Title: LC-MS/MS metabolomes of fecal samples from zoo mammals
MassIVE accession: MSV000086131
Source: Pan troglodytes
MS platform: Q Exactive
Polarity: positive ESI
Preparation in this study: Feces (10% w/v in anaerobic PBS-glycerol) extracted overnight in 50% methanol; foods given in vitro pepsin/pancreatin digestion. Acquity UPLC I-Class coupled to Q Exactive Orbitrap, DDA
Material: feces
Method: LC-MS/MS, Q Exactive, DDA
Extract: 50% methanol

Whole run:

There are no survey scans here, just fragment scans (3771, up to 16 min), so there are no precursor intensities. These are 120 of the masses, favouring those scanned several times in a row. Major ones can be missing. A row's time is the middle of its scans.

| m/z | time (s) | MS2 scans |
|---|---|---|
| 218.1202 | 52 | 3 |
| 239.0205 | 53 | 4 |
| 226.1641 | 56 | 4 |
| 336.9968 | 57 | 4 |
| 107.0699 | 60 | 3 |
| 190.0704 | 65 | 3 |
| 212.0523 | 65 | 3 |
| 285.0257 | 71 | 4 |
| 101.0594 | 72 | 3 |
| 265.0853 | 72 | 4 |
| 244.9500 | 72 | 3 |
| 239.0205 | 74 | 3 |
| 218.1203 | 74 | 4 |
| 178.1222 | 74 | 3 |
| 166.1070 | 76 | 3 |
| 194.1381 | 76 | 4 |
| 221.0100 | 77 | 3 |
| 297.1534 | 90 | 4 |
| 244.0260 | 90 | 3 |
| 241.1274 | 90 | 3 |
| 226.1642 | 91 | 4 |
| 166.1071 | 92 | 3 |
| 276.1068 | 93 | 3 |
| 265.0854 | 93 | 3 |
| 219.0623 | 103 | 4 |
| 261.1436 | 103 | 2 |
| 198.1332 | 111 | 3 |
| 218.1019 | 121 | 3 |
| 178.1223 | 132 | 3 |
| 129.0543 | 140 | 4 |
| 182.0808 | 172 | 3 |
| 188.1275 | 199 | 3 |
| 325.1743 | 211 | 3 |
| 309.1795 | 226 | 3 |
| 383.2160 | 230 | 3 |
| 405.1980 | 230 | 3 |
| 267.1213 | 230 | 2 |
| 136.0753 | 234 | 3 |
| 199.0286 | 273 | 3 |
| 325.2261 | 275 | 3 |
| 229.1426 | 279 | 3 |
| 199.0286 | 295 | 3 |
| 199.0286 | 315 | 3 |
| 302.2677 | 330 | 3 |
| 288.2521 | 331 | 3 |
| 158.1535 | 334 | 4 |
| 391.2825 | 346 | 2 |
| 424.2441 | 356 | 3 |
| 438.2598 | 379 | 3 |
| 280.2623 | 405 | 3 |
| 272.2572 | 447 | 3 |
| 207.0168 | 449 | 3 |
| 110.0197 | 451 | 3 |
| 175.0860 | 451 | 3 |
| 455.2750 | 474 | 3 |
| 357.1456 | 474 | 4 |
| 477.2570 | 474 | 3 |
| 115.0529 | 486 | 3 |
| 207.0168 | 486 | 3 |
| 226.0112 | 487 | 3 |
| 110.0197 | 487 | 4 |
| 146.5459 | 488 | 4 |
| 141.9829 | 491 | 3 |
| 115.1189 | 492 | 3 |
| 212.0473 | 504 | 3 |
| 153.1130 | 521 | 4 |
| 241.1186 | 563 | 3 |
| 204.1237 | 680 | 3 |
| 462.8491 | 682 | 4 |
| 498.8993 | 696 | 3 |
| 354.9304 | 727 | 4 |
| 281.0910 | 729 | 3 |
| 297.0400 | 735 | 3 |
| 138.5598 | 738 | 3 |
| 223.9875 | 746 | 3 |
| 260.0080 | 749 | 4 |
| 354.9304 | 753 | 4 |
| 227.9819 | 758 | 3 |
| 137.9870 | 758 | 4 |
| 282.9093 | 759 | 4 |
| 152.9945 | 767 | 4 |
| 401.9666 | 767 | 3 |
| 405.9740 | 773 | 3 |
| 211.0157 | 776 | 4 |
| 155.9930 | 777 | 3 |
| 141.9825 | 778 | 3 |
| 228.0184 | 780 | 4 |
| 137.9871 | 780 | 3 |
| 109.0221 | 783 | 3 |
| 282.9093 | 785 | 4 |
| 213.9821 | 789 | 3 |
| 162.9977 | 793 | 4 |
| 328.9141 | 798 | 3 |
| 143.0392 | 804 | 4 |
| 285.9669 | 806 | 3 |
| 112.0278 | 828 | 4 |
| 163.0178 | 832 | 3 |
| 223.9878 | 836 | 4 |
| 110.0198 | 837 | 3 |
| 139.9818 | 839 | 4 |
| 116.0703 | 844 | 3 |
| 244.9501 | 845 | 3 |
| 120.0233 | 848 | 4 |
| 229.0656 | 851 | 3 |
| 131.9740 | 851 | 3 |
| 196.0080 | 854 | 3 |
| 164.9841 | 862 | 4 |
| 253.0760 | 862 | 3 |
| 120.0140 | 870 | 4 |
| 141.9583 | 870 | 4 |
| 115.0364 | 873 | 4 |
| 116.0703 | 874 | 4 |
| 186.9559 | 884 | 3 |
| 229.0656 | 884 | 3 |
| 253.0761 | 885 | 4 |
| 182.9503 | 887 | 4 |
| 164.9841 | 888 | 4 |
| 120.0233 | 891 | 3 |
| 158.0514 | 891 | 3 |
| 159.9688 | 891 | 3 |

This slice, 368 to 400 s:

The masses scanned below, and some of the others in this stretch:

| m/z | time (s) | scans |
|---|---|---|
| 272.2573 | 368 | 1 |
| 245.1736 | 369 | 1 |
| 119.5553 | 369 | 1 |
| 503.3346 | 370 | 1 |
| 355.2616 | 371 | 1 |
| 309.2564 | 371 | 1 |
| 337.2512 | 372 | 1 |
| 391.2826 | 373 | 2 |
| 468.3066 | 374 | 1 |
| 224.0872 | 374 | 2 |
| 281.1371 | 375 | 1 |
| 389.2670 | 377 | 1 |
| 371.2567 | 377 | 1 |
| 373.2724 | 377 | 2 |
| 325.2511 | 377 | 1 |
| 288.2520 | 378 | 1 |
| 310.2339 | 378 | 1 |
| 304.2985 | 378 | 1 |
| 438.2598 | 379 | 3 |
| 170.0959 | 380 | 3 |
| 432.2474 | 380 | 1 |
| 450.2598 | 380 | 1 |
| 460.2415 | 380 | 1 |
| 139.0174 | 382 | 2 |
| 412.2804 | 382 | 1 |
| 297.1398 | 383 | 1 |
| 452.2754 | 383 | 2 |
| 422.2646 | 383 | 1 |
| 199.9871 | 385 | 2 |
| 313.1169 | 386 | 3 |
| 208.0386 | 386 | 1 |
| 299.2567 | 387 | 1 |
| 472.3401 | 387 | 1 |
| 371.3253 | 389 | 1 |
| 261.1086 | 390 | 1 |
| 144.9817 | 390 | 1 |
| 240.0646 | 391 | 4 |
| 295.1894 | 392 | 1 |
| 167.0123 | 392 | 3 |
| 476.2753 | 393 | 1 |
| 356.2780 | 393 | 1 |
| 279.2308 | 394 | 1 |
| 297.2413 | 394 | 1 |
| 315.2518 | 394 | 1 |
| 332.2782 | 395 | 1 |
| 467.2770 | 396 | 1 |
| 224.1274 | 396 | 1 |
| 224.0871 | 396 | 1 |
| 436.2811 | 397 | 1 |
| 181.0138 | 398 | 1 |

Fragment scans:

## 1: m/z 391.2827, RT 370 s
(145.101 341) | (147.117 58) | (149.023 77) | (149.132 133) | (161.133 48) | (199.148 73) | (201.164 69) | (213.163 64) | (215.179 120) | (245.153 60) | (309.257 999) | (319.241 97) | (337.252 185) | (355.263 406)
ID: [M+H]+, C24H38O4, CC(CCC(=O)O)C1CCC2C3CCC4CC(O)CCC4(C)C3CC(=O)C12C, 12-Ketolithocholic acid [level 2].
Peak formulas, by exact mass:
- 145.101 C11H13+
- 147.117 C11H15+
- 149.132 C11H17+
- 161.133 C12H17+
- 199.148 C15H19+
- 201.164 C15H21+
- 213.163 C16H21+
- 215.179 C16H23+
- 245.153 C16H21O2+
- 309.257 C23H33+
- 319.241 C24H31+
- 337.252 C24H33O+ (loss of 3 H2O)
- 355.263 C24H35O2+ (loss of 2 H2O)

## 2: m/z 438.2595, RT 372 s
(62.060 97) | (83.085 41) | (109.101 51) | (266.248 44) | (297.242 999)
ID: LPE 15:1, C20H40NO7P, [M+H]+; lysophosphatidylethanolamine by its class-specific fragments. Double-bond position and branching are not determined.
Peak formulas, by exact mass:
- 62.060 C2H8NO+
- 83.085 C6H11+
- 109.101 C8H13+
- 266.248 C17H32NO+
- 297.242 C18H33O3+

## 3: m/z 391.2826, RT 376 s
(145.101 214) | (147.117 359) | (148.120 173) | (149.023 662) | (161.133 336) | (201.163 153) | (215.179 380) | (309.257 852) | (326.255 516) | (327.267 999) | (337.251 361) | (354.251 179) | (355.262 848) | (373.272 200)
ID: Tentative: 12-Ketolithocholic acid (C24H38O4, [M+H]+), CC(CCC(=O)O)C1CCC2C3CCC4CC(O)CCC4(C)C3CC(=O)C12C, or a close isomer.
Peak formulas, by exact mass:
- 145.101 C11H13+
- 147.117 C11H15+
- 149.023 C8H5O3+
- 161.133 C12H17+
- 201.163 C15H21+
- 215.179 C16H23+
- 309.257 C23H33+
- 327.267 C23H35O+ (loss of CH2O2 + H2O)
- 337.251 C24H33O+ (loss of 3 H2O)
- 355.262 C24H35O2+ (loss of 2 H2O)

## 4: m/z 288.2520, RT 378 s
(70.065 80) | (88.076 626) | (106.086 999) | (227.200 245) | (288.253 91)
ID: [M+H]+, C16H33NO3, CCCCCCCCCCCC(=O)N(CCO)CCO, Lauryl diethanolamide [level 2] The spectrum does not place double bonds or branches. Compound class: Lipids and lipid-like molecules / Fatty Acyls.
Peak formulas, by exact mass:
- 70.065 C4H8N+
- 88.076 C4H10NO+
- 106.086 C4H12NO2+
- 227.200 C14H27O2+ (loss of C2H7NO)
- 288.253 precursor

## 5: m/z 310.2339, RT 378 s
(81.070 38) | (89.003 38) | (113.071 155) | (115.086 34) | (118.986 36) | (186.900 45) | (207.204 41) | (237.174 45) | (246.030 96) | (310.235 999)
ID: Appears at about the same time as scan 4, and the two masses fit one molecule, C16H33NO3, as [M+H]+ there and [M+Na]+ here. So this ion is probably C16H33NNaO3+.

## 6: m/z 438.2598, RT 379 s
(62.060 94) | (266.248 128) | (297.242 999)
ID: LPE 15:1, C20H40NO7P, [M+H]+; lysophosphatidylethanolamine by its class-specific fragments. The chain is known only by its carbons and double bonds.
Peak formulas, by exact mass:
- 62.060 C2H8NO+
- 266.248 C17H32NO+
- 297.242 C18H33O3+

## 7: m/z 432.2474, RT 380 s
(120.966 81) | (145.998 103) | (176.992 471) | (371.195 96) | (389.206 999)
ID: Probably LPE O-14:1, C19H40NO6P, as [M+Na]+. (p = 0.86).
Peak formulas, by exact mass:
- 145.998 C2H6NNaO3P+
- 176.992 C3H7NaO5P+
- 371.195 C17H33NaO5P+ (loss of C2H7NO)
- 389.206 C17H35NaO6P+ (loss of C2H5N)

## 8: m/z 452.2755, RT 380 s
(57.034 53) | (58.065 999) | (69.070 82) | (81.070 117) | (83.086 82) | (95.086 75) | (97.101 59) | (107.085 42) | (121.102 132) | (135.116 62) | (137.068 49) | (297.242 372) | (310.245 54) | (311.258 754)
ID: Lipid: LPE 16:1 (C21H42NO7P, [M+H]+).
Peak formulas, by exact mass:
- 57.034 C3H5O+
- 58.065 C3H8N+
- 69.070 C5H9+
- 81.070 C6H9+
- 83.086 C6H11+
- 95.086 C7H11+
- 97.101 C7H13+
- 107.085 C8H11+
- 121.102 C9H13+
- 135.116 C10H15+
- 297.242 C18H33O3+
- 311.258 C19H35O3+

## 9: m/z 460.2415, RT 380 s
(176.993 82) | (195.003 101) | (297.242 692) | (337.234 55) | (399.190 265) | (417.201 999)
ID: Comes out with scan 2, and the two masses fit one molecule, C20H40NO7P, as [M+H]+ there and [M+Na]+ here. That would make the ion C20H40NNaO7P+.
Peak formulas, by exact mass:
- 176.993 C3H7NaO5P+
- 195.003 C3H9NaO6P+
- 297.242 C18H33O3+
- 337.234 C18H34NaO4+
- 399.190 C18H33NaO6P+ (loss of C2H7NO)
- 417.201 C18H35NaO7P+ (loss of C2H5N)

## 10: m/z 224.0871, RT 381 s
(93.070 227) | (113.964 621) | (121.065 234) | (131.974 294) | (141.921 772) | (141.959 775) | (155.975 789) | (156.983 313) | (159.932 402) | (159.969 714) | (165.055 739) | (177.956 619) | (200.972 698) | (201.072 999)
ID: Small ions: 121.065 C8H9O+, 93.070 C7H9+. No formula scored well. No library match.

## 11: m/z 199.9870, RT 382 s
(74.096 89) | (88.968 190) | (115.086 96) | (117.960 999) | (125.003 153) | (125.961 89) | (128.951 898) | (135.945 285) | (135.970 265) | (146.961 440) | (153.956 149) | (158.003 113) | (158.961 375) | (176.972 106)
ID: Likely inorganic or metal-containing ion. (p = 0.80)

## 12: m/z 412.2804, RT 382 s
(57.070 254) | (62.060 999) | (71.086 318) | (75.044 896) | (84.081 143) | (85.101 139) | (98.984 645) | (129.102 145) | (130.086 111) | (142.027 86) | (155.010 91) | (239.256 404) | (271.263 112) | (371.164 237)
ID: Probably LPE O-14:0, C19H42NO6P, as [M+H]+. (p = 0.73).
Peak formulas, by exact mass:
- 57.070 C4H9+
- 62.060 C2H8NO+
- 71.086 C5H11+
- 75.044 C3H7O2+
- 84.081 C5H10N+
- 85.101 C6H13+
- 98.984 H4O4P+
- 130.086 C6H12NO2+
- 142.027 C2H9NO4P+
- 155.010 C3H8O5P+
- 271.263 C17H35O2+

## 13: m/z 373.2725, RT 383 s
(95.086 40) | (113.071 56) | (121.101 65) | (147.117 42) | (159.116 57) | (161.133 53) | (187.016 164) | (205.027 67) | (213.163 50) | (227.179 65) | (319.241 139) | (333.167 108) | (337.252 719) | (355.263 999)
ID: This mass peaks at the same time as that of scan 1, and together they fit one molecule, C24H38O4, as [M+H]+ there and [M+H-H2O]+ here. That would make the ion C24H37O3+.
Peak formulas, by exact mass:
- 95.086 C7H11+
- 121.101 C9H13+
- 147.117 C11H15+
- 159.116 C12H15+
- 161.133 C12H17+
- 213.163 C16H21+
- 227.179 C17H23+
- 319.241 C24H31+ (loss of 3 H2O)
- 337.252 C24H33O+ (loss of 2 H2O)
- 355.263 C24H35O2+ (loss of H2O)

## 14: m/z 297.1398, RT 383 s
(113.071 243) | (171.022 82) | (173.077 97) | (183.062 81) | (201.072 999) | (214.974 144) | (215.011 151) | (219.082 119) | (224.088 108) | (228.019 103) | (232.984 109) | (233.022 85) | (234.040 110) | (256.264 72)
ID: Likely metal adduct ion. (p = 0.58)

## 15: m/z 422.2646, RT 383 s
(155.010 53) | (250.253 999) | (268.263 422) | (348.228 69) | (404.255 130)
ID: A weak lead: LPE O-15:2, C20H40NO6P, [M+H]+. (p = 0.58).
Peak formulas, by exact mass:
- 155.010 C3H8O5P+
- 250.253 C17H32N+
- 268.263 C17H34NO+
- 404.255 C20H39NO5P+ (loss of H2O)

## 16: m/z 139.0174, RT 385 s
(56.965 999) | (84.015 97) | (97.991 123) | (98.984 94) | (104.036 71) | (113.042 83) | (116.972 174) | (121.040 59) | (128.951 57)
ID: Probably not a sample metabolite as such: calcium adduct ion, CaC4H7N2O+. (p = 0.92)

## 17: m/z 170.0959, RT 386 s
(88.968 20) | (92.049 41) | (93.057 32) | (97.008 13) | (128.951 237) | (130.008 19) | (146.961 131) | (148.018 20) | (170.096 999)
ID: Best ion formula, uncertain: C12H12N+.

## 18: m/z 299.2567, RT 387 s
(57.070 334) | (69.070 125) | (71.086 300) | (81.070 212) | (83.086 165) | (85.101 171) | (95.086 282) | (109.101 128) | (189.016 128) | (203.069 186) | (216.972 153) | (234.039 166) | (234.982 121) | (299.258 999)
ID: Probably MG 15:0, C18H36O4, as [M+H-H2O]+. (p = 0.77).
Peak formulas, by exact mass:
- 57.070 C4H9+
- 69.070 C5H9+
- 71.086 C5H11+
- 81.070 C6H9+
- 83.086 C6H11+
- 85.101 C6H13+
- 95.086 C7H11+
- 109.101 C8H13+
- 299.258 precursor

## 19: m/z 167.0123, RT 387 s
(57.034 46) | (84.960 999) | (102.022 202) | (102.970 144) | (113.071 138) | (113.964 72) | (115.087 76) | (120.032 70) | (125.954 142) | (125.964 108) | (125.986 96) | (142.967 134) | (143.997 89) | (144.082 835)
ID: Probably not a sample metabolite as such: calcium adduct ion, CaC5H7N2O2+. (p = 0.60)

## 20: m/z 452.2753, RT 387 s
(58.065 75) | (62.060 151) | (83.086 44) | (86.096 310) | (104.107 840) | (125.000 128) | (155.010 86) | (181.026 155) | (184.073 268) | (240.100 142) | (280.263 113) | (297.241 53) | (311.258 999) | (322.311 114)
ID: Ion formula C21H43NO7P+; adduct and structure open. (p = 1.00). Likely class: Glycerophospholipids.
Peak formulas, by exact mass:
- 58.065 C3H8N+
- 62.060 C2H8NO+
- 83.086 C6H11+
- 86.096 C5H12N+
- 104.107 C5H14NO+
- 125.000 C2H6O4P+
- 155.010 C3H8O5P+
- 181.026 C5H10O5P+
- 184.073 C5H15NO4P+
- 240.100 C8H19NO5P+
- 280.263 C18H34NO+
- 311.258 C19H35O3+

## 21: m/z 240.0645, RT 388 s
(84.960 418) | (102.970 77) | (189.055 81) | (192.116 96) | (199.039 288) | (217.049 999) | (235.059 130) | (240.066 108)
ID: Probably not a sample metabolite as such: calcium adduct ion, CaC8H14N3O3+. (p = 0.84)

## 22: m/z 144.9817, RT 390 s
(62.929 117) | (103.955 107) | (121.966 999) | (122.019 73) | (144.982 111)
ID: Likely inorganic or metal-containing ion. (p = 0.80)

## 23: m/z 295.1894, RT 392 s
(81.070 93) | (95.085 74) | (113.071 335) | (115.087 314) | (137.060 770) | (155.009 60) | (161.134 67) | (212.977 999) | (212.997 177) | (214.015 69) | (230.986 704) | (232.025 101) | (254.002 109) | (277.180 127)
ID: Likely formula C17H26O4 ([M+H]+, ion C17H27O4+). Much of the strong signal is not assigned to this ion.

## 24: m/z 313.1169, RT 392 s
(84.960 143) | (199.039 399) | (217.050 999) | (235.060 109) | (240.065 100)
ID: Level 4: C17H16N2O4 | [M+H]+.
Peak formulas, by exact mass:
- 199.039 C12H7O3+
- 217.050 C12H9O4+ (loss of C5H8N2)
- 240.065 C14H10NO3+ (loss of C3H7NO)

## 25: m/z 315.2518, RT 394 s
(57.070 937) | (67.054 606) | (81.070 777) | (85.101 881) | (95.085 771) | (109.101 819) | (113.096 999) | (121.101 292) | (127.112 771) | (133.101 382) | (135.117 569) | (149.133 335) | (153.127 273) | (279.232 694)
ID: A weak lead: FA 18:1;O2, C18H34O4, [M+H]+. (p = 0.67).
Peak formulas, by exact mass:
- 57.070 C4H9+
- 67.054 C5H7+
- 81.070 C6H9+
- 85.101 C6H13+
- 95.085 C7H11+
- 109.101 C8H13+
- 113.096 C7H13O+
- 121.101 C9H13+
- 127.112 C8H15O+
- 133.101 C10H13+
- 135.117 C10H15+
- 149.133 C11H17+
- 153.127 C10H17O+
- 279.232 C18H31O2+ (loss of 2 H2O)

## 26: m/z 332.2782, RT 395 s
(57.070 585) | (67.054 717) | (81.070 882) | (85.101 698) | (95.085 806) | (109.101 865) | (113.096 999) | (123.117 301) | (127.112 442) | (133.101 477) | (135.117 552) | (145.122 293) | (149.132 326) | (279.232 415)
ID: Appears at about the same time as scan 25, and the two masses fit one molecule, C18H34O4, as [M+H]+ there and [M+NH4]+ here. So this ion is probably C18H38NO4+.
Peak formulas, by exact mass:
- 57.070 C4H9+
- 67.054 C5H7+
- 81.070 C6H9+
- 85.101 C6H13+
- 95.085 C7H11+
- 109.101 C8H13+
- 113.096 C7H13O+
- 123.117 C9H15+
- 127.112 C8H15O+
- 133.101 C10H13+
- 135.117 C10H15+
- 145.122 C8H17O2+
- 149.132 C11H17+
- 279.232 C18H31O2+ (loss of 2 H2O + NH3)

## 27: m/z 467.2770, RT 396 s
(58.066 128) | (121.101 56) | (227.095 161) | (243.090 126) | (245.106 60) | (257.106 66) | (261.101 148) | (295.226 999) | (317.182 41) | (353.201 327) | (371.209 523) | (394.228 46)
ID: Small ions: 121.101 C9H13+, 58.066 C3H8N+. No formula scored well. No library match.

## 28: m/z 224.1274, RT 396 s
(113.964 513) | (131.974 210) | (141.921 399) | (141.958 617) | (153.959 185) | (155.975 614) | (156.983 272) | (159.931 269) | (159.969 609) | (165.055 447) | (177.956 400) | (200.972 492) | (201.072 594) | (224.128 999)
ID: Best ion formula, uncertain: C12H18NO3+. The call may need more than this one scan. Much of the strong signal is not assigned to this ion.

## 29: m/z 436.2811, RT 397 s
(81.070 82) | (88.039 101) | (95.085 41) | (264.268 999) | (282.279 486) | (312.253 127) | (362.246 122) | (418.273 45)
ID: A weak lead: LPE O-16:2, C21H42NO6P, [M+H]+. (p = 0.68).
Peak formulas, by exact mass:
- 81.070 C6H9+
- 88.039 C3H6NO2+
- 95.085 C7H11+
- 264.268 C18H34N+
- 282.279 C18H36NO+
- 312.253 C18H34NO3+
- 362.246 C18H37NO4P+ (loss of C3H6O2)

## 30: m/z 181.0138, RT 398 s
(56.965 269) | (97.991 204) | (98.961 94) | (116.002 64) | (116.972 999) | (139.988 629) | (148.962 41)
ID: Likely inorganic or metal-containing ion. (p = 0.80)

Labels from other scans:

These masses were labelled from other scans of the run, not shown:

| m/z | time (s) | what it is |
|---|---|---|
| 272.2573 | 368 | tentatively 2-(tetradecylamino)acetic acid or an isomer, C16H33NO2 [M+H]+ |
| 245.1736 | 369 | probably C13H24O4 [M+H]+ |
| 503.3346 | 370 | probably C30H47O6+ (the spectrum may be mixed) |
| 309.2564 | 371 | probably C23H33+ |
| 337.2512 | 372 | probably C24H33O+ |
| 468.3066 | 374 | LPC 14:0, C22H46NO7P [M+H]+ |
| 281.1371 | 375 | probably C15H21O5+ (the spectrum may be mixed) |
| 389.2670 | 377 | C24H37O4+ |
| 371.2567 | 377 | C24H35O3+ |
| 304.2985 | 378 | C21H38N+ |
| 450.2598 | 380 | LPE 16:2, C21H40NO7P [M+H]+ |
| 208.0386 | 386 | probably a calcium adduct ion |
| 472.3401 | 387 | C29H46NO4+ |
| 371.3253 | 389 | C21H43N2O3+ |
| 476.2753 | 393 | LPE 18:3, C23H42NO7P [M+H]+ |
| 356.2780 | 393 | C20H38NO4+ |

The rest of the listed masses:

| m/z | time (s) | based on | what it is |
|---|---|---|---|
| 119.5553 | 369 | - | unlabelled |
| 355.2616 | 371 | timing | probably [M+H-2H2O]+ of the molecule that gives 391.2826 (putatively 12-Ketolithocholic acid) |
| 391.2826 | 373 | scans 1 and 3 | putatively 12-Ketolithocholic acid, C24H38O4 [M+H]+ |
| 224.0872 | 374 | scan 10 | unlabelled |
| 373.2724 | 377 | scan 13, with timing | probably [M+H-H2O]+ of the molecule that gives 391.2826 (putatively 12-Ketolithocholic acid) |
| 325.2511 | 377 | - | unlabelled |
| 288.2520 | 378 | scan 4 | putatively Lauryl diethanolamide or an isomer, C16H33NO3 [M+H]+, usually a lab contaminant |
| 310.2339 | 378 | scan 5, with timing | probably [M+Na]+ of the molecule that gives 288.2520 (putatively Lauryl diethanolamide or an isomer), usually a lab contaminant |
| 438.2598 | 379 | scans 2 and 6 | LPE 15:1, C20H40NO7P [M+H]+ |
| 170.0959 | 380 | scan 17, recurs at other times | tentatively C12H12N+ (perhaps background, or a peak's tail) |
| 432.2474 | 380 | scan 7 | likely LPE O-14:1, C19H40NO6P [M+Na]+ |
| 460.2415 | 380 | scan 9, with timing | probably [M+Na]+ of the molecule that gives 438.2598 (LPE 15:1) |
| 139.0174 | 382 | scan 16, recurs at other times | probably a calcium adduct ion (perhaps background, or a peak's tail) |
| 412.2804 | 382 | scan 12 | likely LPE O-14:0, C19H42NO6P [M+H]+ |
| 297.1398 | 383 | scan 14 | probably a metal adduct ion |
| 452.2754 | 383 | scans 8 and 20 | LPE 16:1, C21H42NO7P [M+H]+ |
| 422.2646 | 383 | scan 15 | tentatively LPE O-15:2, C20H40NO6P [M+H]+ |
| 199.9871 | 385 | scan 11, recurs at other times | probably an inorganic or metal-containing ion (perhaps background, or a peak's tail) |
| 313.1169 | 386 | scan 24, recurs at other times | probably C17H16N2O4 [M+H]+ (perhaps background, or a peak's tail) |
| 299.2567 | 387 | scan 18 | likely MG 15:0, C18H36O4 [M+H-H2O]+ |
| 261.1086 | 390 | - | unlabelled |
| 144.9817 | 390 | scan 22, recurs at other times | probably an inorganic or metal-containing ion (perhaps background, or a peak's tail) |
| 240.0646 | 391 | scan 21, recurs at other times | probably a calcium adduct ion (perhaps background, or a peak's tail) |
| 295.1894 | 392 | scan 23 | probably C17H26O4 [M+H]+ (the spectrum may be mixed) |
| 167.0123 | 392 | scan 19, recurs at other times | probably a calcium adduct ion (perhaps background, or a peak's tail) |
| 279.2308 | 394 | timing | probably [M+H-2H2O]+ of the molecule that gives 315.2518 (tentatively FA 18:1;O2) |
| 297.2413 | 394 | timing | probably [M+H-H2O]+ of the molecule that gives 315.2518 (tentatively FA 18:1;O2) |
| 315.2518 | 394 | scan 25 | tentatively FA 18:1;O2, C18H34O4 [M+H]+ |
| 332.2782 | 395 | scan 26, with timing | probably [M+NH4]+ of the molecule that gives 315.2518 (tentatively FA 18:1;O2) |
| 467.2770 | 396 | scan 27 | unlabelled |
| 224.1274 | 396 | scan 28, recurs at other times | tentatively C12H18NO3+ (the spectrum may be mixed) (perhaps background, or a peak's tail) |
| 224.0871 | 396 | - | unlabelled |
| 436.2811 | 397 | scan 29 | tentatively LPE O-16:2, C21H42NO6P [M+H]+ |
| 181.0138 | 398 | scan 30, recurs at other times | probably an inorganic or metal-containing ion (perhaps background, or a peak's tail) |

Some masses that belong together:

- At 373 s, 3 masses probably come from one molecule, putatively 12-Ketolithocholic acid (C24H38O4): 391.2826 [M+H]+, 373.2724 [M+H-H2O]+ and 355.2616 [M+H-2H2O]+.
- At 378 s, 2 masses probably come from one molecule, putatively Lauryl diethanolamide or an isomer (C16H33NO3), usually a lab contaminant: 288.2520 [M+H]+ and 310.2339 [M+Na]+.
- At 379 s, 2 masses probably come from one molecule, LPE 15:1 (C20H40NO7P): 438.2598 [M+H]+ and 460.2415 [M+Na]+.
- At 394 s, 4 masses probably come from one molecule, tentatively FA 18:1;O2 (C18H34O4): 315.2518 [M+H]+, 332.2782 [M+NH4]+, 297.2413 [M+H-H2O]+ and 279.2308 [M+H-2H2O]+.